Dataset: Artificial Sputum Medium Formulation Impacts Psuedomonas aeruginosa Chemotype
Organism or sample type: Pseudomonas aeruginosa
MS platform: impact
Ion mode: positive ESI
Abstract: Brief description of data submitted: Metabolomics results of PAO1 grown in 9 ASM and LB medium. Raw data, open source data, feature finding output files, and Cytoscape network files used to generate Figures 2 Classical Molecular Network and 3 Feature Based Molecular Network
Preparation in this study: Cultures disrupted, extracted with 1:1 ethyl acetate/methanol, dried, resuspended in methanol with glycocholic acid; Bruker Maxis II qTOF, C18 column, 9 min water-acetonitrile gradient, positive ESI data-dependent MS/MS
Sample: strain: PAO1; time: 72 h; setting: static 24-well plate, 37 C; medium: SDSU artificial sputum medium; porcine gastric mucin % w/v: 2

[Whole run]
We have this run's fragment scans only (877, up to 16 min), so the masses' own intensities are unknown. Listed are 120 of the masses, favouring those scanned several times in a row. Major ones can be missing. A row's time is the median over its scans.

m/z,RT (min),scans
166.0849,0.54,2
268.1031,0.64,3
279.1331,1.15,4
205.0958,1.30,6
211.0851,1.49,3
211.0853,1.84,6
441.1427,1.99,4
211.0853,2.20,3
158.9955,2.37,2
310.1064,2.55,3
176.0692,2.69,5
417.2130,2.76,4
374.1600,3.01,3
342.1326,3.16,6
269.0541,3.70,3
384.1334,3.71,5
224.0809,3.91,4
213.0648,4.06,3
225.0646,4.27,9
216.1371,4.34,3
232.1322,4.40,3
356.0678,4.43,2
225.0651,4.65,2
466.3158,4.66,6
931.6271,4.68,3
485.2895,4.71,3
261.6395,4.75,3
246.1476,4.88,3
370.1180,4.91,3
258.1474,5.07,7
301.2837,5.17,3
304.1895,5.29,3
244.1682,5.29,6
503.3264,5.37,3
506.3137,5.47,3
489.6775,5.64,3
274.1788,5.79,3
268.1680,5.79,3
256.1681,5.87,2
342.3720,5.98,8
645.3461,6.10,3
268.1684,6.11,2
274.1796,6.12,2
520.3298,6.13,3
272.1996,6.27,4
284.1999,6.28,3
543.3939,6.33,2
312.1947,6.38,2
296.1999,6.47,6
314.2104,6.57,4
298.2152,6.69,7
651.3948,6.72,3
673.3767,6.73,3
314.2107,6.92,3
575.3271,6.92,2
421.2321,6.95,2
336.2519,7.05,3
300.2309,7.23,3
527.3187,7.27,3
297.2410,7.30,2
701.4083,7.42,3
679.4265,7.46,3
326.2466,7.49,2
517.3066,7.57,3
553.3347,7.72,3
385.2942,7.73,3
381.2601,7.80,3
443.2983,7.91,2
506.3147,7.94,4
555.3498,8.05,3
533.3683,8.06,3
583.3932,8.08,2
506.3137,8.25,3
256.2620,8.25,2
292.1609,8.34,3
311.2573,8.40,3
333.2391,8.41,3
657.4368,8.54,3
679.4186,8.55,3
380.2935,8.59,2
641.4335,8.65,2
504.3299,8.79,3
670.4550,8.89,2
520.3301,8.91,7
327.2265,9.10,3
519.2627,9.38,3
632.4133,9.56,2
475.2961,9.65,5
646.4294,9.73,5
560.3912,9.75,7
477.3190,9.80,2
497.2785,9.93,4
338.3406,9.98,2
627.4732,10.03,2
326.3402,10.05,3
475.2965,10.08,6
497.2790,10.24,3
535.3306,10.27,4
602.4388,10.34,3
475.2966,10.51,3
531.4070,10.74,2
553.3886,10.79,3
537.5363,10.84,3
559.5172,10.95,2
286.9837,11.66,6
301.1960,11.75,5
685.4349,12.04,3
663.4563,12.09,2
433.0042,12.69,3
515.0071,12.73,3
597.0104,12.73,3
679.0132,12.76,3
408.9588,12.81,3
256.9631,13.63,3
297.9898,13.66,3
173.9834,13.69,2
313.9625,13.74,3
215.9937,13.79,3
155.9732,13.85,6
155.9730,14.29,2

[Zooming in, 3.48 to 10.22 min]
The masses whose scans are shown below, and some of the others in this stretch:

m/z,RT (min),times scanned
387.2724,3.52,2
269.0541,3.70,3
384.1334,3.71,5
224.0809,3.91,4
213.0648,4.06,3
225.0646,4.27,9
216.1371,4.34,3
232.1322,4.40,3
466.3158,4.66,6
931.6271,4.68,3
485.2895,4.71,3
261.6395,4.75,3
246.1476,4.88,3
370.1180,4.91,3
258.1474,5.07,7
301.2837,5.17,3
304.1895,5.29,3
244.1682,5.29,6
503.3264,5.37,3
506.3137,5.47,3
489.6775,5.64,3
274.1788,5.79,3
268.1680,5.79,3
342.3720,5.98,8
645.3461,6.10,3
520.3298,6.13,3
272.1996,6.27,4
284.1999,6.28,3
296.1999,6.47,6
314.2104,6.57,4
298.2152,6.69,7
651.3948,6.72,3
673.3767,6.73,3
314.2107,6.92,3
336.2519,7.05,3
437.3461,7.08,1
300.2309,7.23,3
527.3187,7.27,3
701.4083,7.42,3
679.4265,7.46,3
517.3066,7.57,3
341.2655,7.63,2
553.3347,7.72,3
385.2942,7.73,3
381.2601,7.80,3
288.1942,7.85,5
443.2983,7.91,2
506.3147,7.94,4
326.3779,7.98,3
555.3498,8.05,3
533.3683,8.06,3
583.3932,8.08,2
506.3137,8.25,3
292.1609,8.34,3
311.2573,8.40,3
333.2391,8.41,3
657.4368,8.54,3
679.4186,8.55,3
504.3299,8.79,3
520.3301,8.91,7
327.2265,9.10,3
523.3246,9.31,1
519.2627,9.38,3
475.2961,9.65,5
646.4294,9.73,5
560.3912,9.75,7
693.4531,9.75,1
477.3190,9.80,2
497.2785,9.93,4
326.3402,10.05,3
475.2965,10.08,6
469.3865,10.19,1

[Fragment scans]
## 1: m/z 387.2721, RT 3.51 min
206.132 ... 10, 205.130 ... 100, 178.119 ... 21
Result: The ion is C20H36N4NaO2+.
Peak assignments: 205.130: C10H18N2NaO+ loss of C10H18N2O | 178.119: C9H17NNaO+

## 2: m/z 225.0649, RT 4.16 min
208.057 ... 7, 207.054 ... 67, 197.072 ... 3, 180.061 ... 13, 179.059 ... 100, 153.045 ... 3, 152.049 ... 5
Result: C13H8N2O2, seen as [M+H]+. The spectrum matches phenazine-1-carboxylic acid, O=C(O)c1cccc2nc3ccccc3nc12 (MSI level 2). (Organoheterocyclic compounds > Diazanaphthalenes).
Peak assignments: 207.054: C13H7N2O+ loss of H2O | 179.059: C12H7N2+ loss of CH2O2 | 152.049: C11H6N+ loss of C2H3NO2

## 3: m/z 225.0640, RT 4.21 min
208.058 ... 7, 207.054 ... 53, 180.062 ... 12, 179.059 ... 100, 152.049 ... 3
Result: Neutral formula C13H8N2O2 ([M+H]+); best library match phenazine-1-carboxylic acid, SMILES O=C(O)c1cccc2nc3ccccc3nc12. Isomers are not excluded. Class: Organoheterocyclic compounds / Diazanaphthalenes.
Peak assignments: 207.054: C13H7N2O+ loss of H2O | 179.059: C12H7N2+ loss of CH2O2 | 152.049: C11H6N+ loss of C2H3NO2

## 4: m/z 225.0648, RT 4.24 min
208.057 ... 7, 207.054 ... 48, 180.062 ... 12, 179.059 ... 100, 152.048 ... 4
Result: [M+H]+ of phenazine-1-carboxylic acid (C13H8N2O2); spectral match. O=C(O)c1cccc2nc3ccccc3nc12. Belongs to Organoheterocyclic compounds / Diazanaphthalenes.
Peak assignments: 207.054: C13H7N2O+ loss of H2O | 179.059: C12H7N2+ loss of CH2O2 | 152.048: C11H6N+ loss of C2H3NO2

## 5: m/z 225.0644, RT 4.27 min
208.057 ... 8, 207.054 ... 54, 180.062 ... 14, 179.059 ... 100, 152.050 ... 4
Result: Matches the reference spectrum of phenazine-1-carboxylic acid. Formula C13H8N2O2, ion [M+H]+, structure c1cccc2nc3cccc(C(=O)O)c3nc12. Class: Organoheterocyclic compounds > Diazanaphthalenes.
Peak assignments: 207.054: C13H7N2O+ loss of H2O | 179.059: C12H7N2+ loss of CH2O2 | 152.050: C11H6N+ loss of C2H3NO2

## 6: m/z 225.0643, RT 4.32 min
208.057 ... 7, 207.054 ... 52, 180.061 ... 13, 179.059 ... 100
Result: Level 2: phenazine-1-carboxylic acid | C13H8N2O2 | [M+H]+ | O=C(O)c1cccc2nc3ccccc3nc12. Belongs to Organoheterocyclic compounds > Diazanaphthalenes.
Peak assignments: 207.054: C13H7N2O+ loss of H2O | 179.059: C12H7N2+ loss of CH2O2

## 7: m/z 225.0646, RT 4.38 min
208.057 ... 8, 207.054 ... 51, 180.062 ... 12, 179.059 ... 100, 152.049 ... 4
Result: C13H8N2O2, seen as [M+H]+. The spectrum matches phenazine-1-carboxylic acid, O=C(O)c1cccc2nc3ccccc3nc12 (MSI level 2). Compound class: Diazanaphthalenes.
Peak assignments: 207.054: C13H7N2O+ loss of H2O | 179.059: C12H7N2+ loss of CH2O2 | 152.049: C11H6N+ loss of C2H3NO2

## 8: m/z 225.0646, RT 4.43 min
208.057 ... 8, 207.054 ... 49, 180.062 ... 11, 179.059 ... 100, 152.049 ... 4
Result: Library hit: phenazine-1-carboxylic acid; C13H8N2O2; [M+H]+; O=C(O)c1cccc2nc3ccccc3nc12. Compound class: Organoheterocyclic compounds > Diazanaphthalenes.
Peak assignments: 207.054: C13H7N2O+ loss of H2O | 179.059: C12H7N2+ loss of CH2O2 | 152.049: C11H6N+ loss of C2H3NO2

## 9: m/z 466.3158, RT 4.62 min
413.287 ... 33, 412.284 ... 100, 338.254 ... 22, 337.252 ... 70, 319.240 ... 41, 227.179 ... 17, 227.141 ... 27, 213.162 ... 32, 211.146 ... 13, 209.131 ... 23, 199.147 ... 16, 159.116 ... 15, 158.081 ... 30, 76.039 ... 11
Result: Level 3: C26H43NO6 | [M+H]+ | glycocholic acid or isomer | CC(CCC(O)=NCC(=O)O)C1CCC2C3C(O)CC4CC(O)CCC4(C)C3CC(O)C12C The isomer glycohyocholic acid (CC(CCC(=O)NCC(=O)O)C1CCC2C3C(O)C(O)C4CC(O)CCC4(C)C3CCC12C) fits about as well. Belongs to Steroids and steroid derivatives.
Peak assignments: 412.284: C26H38NO3+ loss of 3 H2O | 337.252: C24H33O+ | 319.240: C24H31+ | 227.179: C17H23+ | 227.141: C16H19O+ | 213.162: C16H21+ | 209.131: C16H17+ | 199.147: C15H19+ | 159.116: C12H15+ | 158.081: C7H12NO3+ | 76.039: C2H6NO2+

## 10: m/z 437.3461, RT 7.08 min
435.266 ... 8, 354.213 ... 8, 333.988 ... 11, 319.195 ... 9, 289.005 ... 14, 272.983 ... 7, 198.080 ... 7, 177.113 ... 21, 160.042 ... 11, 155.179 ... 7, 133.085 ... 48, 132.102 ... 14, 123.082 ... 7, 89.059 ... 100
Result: Fragments with one fitting formula: 155.179 C11H23+, 132.102 C6H14NO2+, 89.059 C4H9O2+. Commonly read as 89.059 (polyethylene glycol unit), though other structures fit.

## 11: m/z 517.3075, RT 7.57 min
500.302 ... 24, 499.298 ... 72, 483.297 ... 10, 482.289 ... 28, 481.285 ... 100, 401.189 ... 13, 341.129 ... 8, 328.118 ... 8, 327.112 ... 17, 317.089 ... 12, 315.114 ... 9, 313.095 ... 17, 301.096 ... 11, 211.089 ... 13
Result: Neutral losses: H2O to 499.298, 2 H2O to 481.285.

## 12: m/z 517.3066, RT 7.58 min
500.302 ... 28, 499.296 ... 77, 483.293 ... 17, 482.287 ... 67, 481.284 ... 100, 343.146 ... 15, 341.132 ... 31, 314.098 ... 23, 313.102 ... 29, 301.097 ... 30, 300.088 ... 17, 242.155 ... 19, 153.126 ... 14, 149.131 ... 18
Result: Neutral losses: H2O to 499.296, 2 H2O to 481.284.

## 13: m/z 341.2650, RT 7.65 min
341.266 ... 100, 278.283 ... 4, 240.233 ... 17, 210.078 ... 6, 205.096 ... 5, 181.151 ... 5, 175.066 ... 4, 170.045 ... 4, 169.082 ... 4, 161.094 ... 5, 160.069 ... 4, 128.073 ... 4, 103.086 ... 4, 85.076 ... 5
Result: Fragments with one fitting formula: 103.086 C4H11N2O+, 85.076 C4H9N2+.

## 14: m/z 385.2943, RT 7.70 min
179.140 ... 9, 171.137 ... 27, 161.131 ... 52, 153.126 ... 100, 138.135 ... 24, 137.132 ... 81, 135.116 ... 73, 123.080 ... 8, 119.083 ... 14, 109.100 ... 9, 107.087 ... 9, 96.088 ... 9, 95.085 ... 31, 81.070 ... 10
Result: Best ion formula, uncertain: C22H41O5+.
Peak assignments: 171.137: C10H19O2+ | 161.131: C12H17+ | 153.126: C10H17O+ | 137.132: C10H17+ | 135.116: C10H15+ | 123.080: C8H11O+ | 109.100: C8H13+ | 95.085: C7H11+ | 81.070: C6H9+

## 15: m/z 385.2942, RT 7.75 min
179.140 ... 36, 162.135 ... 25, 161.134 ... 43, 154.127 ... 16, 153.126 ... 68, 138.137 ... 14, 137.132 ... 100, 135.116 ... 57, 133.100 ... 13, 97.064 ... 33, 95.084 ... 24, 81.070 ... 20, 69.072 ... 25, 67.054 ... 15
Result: Best ion formula, uncertain: C22H41O5+.
Peak assignments: 153.126: C10H17O+ | 137.132: C10H17+ | 135.116: C10H15+ | 133.100: C10H13+ | 97.064: C6H9O+ | 95.084: C7H11+ | 81.070: C6H9+ | 67.054: C5H7+

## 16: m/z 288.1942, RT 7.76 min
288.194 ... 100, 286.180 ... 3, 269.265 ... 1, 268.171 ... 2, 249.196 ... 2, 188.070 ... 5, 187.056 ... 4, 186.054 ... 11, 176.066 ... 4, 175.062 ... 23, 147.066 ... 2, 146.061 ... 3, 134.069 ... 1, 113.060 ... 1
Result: The ion is C18H26NO2+. A better scan would help confirm this.
Peak assignments: 288.194: C18H26NO2+ (precursor) | 188.070: C11H10NO2+ loss of C7H16 | 175.062: C10H9NO2+• | 113.060: C6H9O2+ loss of C12H17N

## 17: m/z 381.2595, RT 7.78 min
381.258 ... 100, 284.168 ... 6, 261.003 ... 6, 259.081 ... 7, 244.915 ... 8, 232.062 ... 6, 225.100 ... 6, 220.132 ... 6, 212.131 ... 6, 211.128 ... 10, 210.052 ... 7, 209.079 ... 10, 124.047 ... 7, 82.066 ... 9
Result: Best ion formula, uncertain: C20H38NaO5+. A better scan would help confirm this.

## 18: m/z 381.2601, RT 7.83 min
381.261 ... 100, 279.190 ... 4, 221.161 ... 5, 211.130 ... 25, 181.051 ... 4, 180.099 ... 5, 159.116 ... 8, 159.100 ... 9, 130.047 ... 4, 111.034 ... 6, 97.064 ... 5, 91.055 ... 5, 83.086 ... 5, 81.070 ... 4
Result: Best ion formula, uncertain: C20H38NaO5+. A better scan would help confirm this.
Peak assignments: 381.261: C20H38NaO5+ (precursor) | 279.190: C15H28NaO3+ loss of C5H10O2 | 159.116: C12H15+ | 159.100: C8H15O3+ | 97.064: C6H9O+ | 83.086: C6H11+ | 81.070: C6H9+

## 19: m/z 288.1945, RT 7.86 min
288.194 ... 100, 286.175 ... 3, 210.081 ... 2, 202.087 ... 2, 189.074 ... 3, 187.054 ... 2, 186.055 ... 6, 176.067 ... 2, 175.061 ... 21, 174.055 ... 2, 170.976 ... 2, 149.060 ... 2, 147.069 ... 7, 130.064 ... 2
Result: The ion is C18H26NO2+. A better scan would help confirm this.

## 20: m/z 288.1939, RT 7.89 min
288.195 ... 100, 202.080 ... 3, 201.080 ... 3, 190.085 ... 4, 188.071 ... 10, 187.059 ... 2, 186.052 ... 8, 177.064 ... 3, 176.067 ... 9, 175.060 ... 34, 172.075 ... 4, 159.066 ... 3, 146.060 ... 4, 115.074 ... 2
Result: The ion is C18H26NO2+.

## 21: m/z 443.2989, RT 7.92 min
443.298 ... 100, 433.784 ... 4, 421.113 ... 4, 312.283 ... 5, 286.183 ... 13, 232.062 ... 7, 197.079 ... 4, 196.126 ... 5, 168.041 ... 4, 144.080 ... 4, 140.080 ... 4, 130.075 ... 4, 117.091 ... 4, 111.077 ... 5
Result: Fragments with one fitting formula: 144.080 C10H10N+, 117.091 C6H13O2+.

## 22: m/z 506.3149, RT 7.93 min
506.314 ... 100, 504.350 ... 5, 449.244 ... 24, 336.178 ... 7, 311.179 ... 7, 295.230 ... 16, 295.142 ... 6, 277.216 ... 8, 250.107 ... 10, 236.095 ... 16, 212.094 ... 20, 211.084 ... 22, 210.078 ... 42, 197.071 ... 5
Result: No confident match or formula.

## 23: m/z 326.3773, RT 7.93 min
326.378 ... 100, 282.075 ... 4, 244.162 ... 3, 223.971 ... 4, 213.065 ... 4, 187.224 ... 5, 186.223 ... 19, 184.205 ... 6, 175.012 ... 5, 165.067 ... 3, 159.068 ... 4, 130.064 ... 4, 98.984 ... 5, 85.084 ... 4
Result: Best ion formula, uncertain: C22H48N+.

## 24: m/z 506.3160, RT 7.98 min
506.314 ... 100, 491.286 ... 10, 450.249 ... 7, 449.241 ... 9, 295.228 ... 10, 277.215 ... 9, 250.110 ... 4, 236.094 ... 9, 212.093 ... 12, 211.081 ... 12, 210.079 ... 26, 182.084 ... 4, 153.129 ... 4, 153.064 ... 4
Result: Unassigned.

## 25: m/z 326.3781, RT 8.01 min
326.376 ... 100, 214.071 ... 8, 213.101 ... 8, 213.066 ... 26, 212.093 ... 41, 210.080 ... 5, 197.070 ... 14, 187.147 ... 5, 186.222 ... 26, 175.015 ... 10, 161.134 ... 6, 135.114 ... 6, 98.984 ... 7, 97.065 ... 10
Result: Best ion formula, uncertain: C22H48N+. A better scan would help confirm this.

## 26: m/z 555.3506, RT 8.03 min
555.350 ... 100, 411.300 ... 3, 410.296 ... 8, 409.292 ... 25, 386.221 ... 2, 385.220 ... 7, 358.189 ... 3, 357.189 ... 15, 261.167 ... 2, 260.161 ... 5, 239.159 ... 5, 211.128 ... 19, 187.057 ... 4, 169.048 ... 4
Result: [M+Na]+ of C28H52O9; a weak lead is CCCCCCCCCC(CC(=O)O)OC(=O)CC(CCCCCCC)OC1OC(C)C(O)C(O)C1O or something close to it. Likely class: Fatty Acyls.
Peak assignments: 555.350: C28H52NaO9+ (precursor) | 261.167: C13H25O5+ | 239.159: C12H24NaO3+ | 211.128: C10H20NaO3+ | 187.057: C6H12NaO5+ | 169.048: C8H9O4+
Chance of each structure for C28H52O9 [M+Na]+: CCCCCCCCCC(CC(=O)O)OC(=O)CC(CCCCCCC)OC1OC(C)C(O)C(O)C1O: 40% | CCCCCCCCCC(CC(=O)OC(CCCCCCC)CC(=O)O)OC1OC(C)C(O)C(O)C1O: 15% | something else: 45%

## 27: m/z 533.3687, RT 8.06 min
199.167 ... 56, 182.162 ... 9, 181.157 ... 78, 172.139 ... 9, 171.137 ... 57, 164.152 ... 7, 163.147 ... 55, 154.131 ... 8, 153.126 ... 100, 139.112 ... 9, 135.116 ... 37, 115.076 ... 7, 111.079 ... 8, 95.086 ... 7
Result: Comes out with scan 26, and the two masses fit one molecule, C28H52O9, as [M+Na]+ there and [M+H]+ here. Going by this scan only: [M+H]+ of C28H52O9; a weak lead is CCCCCCCCCC(CC(=O)OC(CCCCCCC)CC(=O)O)OC1OC(C)C(O)C(O)C1O or something close to it. Likely class: Fatty Acyls.
Peak assignments: 181.157: C12H21O+ | 171.137: C10H19O2+ | 163.147: C12H19+ | 153.126: C10H17O+ | 135.116: C10H15+ | 115.076: C6H11O2+ | 111.079: C7H11O+ | 95.086: C7H11+
Chance of each structure for C28H52O9 [M+H]+: CCCCCCCCCC(CC(=O)OC(CCCCCCC)CC(=O)O)OC1OC(C)C(O)C(O)C1O: 26% | CCCCCCCCCC(CC(=O)O)OC(=O)CC(CCCCCCC)OC1OC(C)C(O)C(O)C1O: 18% | something else: 56%

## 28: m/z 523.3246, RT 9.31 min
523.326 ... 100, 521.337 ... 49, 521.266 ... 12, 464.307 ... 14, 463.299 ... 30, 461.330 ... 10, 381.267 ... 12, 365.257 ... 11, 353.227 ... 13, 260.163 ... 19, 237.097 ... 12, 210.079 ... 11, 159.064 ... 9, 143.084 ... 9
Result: Best ion formula, uncertain: C27H48NaO8+. A better scan would help confirm this.

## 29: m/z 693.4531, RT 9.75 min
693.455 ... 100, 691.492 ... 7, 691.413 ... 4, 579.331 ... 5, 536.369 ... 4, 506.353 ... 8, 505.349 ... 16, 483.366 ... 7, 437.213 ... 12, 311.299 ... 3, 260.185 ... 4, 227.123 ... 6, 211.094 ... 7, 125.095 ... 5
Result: Best ion formula, uncertain: C37H66NaO10+.
Peak assignments: 693.455: C37H66NaO10+ (precursor) | 437.213: C21H34NaO8+ | 227.123: C10H20NaO4+ | 211.094: C9H16NaO4+ | 125.095: C8H13O+

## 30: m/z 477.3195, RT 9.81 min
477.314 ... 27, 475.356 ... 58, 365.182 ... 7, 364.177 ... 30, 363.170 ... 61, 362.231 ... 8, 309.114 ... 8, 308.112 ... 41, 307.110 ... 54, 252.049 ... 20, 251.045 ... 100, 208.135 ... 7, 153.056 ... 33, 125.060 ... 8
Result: Fragments with one fitting formula: 125.060 C7H9O2+.

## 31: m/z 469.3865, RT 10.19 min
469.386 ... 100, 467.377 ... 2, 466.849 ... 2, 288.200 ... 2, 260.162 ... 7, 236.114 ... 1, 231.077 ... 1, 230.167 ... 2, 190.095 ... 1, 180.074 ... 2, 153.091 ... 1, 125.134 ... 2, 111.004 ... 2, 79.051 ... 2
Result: Fragments with one fitting formula: 153.091 C9H13O2+.

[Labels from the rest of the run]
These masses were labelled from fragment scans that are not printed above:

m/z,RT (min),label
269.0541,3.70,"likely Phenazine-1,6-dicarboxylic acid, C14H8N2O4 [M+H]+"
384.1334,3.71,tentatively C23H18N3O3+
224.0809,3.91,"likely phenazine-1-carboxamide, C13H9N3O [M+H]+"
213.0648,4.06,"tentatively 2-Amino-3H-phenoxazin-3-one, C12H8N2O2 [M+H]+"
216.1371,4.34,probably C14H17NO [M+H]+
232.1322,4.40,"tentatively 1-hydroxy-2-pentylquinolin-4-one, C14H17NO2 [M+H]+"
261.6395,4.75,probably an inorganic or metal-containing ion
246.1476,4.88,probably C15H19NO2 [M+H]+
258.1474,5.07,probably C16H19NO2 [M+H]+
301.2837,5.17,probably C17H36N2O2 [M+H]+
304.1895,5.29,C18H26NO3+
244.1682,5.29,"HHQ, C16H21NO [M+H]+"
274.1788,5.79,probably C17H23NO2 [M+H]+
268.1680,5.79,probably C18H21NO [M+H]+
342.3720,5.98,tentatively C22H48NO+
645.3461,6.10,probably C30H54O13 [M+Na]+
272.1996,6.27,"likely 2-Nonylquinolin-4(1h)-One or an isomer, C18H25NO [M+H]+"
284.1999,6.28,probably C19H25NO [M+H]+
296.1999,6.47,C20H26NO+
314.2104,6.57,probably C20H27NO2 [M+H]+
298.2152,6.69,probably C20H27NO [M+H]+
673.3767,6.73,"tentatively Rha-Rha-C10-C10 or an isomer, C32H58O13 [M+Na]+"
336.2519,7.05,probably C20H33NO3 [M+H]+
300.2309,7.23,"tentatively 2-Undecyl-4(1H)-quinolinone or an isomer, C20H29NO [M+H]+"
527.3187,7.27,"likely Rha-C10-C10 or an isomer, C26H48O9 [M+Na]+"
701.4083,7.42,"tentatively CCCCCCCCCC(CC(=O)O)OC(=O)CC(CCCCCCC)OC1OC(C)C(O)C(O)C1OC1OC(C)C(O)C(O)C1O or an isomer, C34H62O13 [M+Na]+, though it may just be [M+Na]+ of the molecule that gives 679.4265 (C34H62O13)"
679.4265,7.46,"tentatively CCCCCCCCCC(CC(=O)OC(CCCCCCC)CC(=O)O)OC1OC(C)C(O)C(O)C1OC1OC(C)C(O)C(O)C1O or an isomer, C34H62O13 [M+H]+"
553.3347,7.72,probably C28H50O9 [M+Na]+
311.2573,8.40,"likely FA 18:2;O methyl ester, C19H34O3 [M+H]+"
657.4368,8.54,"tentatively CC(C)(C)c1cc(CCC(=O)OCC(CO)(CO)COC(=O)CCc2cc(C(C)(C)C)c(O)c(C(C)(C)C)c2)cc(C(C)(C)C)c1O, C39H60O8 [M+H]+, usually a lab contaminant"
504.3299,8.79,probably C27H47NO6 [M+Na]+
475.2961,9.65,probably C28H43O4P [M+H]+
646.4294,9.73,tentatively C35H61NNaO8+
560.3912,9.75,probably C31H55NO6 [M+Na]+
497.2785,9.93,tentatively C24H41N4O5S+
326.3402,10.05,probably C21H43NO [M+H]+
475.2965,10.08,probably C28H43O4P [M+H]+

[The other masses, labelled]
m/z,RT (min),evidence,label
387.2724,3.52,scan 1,C20H36N4NaO2+
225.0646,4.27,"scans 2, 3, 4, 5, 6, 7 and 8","putatively phenazine-1-carboxylic acid, C13H8N2O2 [M+H]+"
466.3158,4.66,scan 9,"tentatively glycocholic acid or an isomer, C26H43NO6 [M+H]+"
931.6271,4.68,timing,probably [2M+H]+ of the molecule that gives 466.3158 (tentatively glycocholic acid or an isomer)
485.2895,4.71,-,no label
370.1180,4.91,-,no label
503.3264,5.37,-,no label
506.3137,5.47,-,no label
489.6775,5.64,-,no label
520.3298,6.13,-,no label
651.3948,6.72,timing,probably [M+H]+ of the molecule that gives 673.3767 (tentatively Rha-Rha-C10-C10 or an isomer)
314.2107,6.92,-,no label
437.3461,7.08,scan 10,no label
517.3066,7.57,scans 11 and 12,no label
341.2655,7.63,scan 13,no label
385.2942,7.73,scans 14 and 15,tentatively C22H41O5+
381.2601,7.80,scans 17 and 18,tentatively C20H38NaO5+
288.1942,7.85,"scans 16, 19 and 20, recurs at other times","probably C18H26NO2+ (perhaps background, or a peak's tail)"
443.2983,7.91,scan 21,no label
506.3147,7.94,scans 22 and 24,no label
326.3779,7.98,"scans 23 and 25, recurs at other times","tentatively C22H48N+ (perhaps background, or a peak's tail)"
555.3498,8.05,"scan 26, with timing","tentatively CCCCCCCCCC(CC(=O)O)OC(=O)CC(CCCCCCC)OC1OC(C)C(O)C(O)C1O or an isomer, C28H52O9 [M+Na]+, though it may just be [M+Na]+ of the molecule that gives 533.3683 (C28H52O9)"
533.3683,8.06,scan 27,"tentatively CCCCCCCCCC(CC(=O)OC(CCCCCCC)CC(=O)O)OC1OC(C)C(O)C(O)C1O or an isomer, C28H52O9 [M+H]+"
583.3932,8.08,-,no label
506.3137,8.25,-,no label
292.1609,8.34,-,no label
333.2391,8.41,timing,probably [M+Na]+ of the molecule that gives 311.2573 (likely FA 18:2;O methyl ester)
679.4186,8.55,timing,"probably [M+Na]+ of the molecule that gives 657.4368 (C39H60O8), usually a lab contaminant"
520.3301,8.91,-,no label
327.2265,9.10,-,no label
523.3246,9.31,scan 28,tentatively C27H48NaO8+
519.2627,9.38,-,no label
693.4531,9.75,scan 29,tentatively C37H66NaO10+
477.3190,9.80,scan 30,no label
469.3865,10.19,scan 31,no label

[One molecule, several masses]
- At 4.66 min, 2 masses probably come from one molecule, tentatively glycocholic acid or an isomer (C26H43NO6): 466.3158 [M+H]+ and 931.6271 [2M+H]+.
- At 6.73 min, 2 masses probably come from one molecule, tentatively Rha-Rha-C10-C10 or an isomer (C32H58O13): 673.3767 [M+Na]+ and 651.3948 [M+H]+.
- At 8.40 min, 2 masses probably come from one molecule, likely FA 18:2;O methyl ester (C19H34O3): 311.2573 [M+H]+ and 333.2391 [M+Na]+.
- At 8.54 min, 2 masses probably come from one molecule, tentatively CC(C)(C)c1cc(CCC(=O)OCC(CO)(CO)COC(=O)CCc2cc(C(C)(C)C)c(O)c(C(C)(C)C)c2)cc(C(C)(C)C)c1O (C39H60O8), usually a lab contaminant: 657.4368 [M+H]+ and 679.4186 [M+Na]+.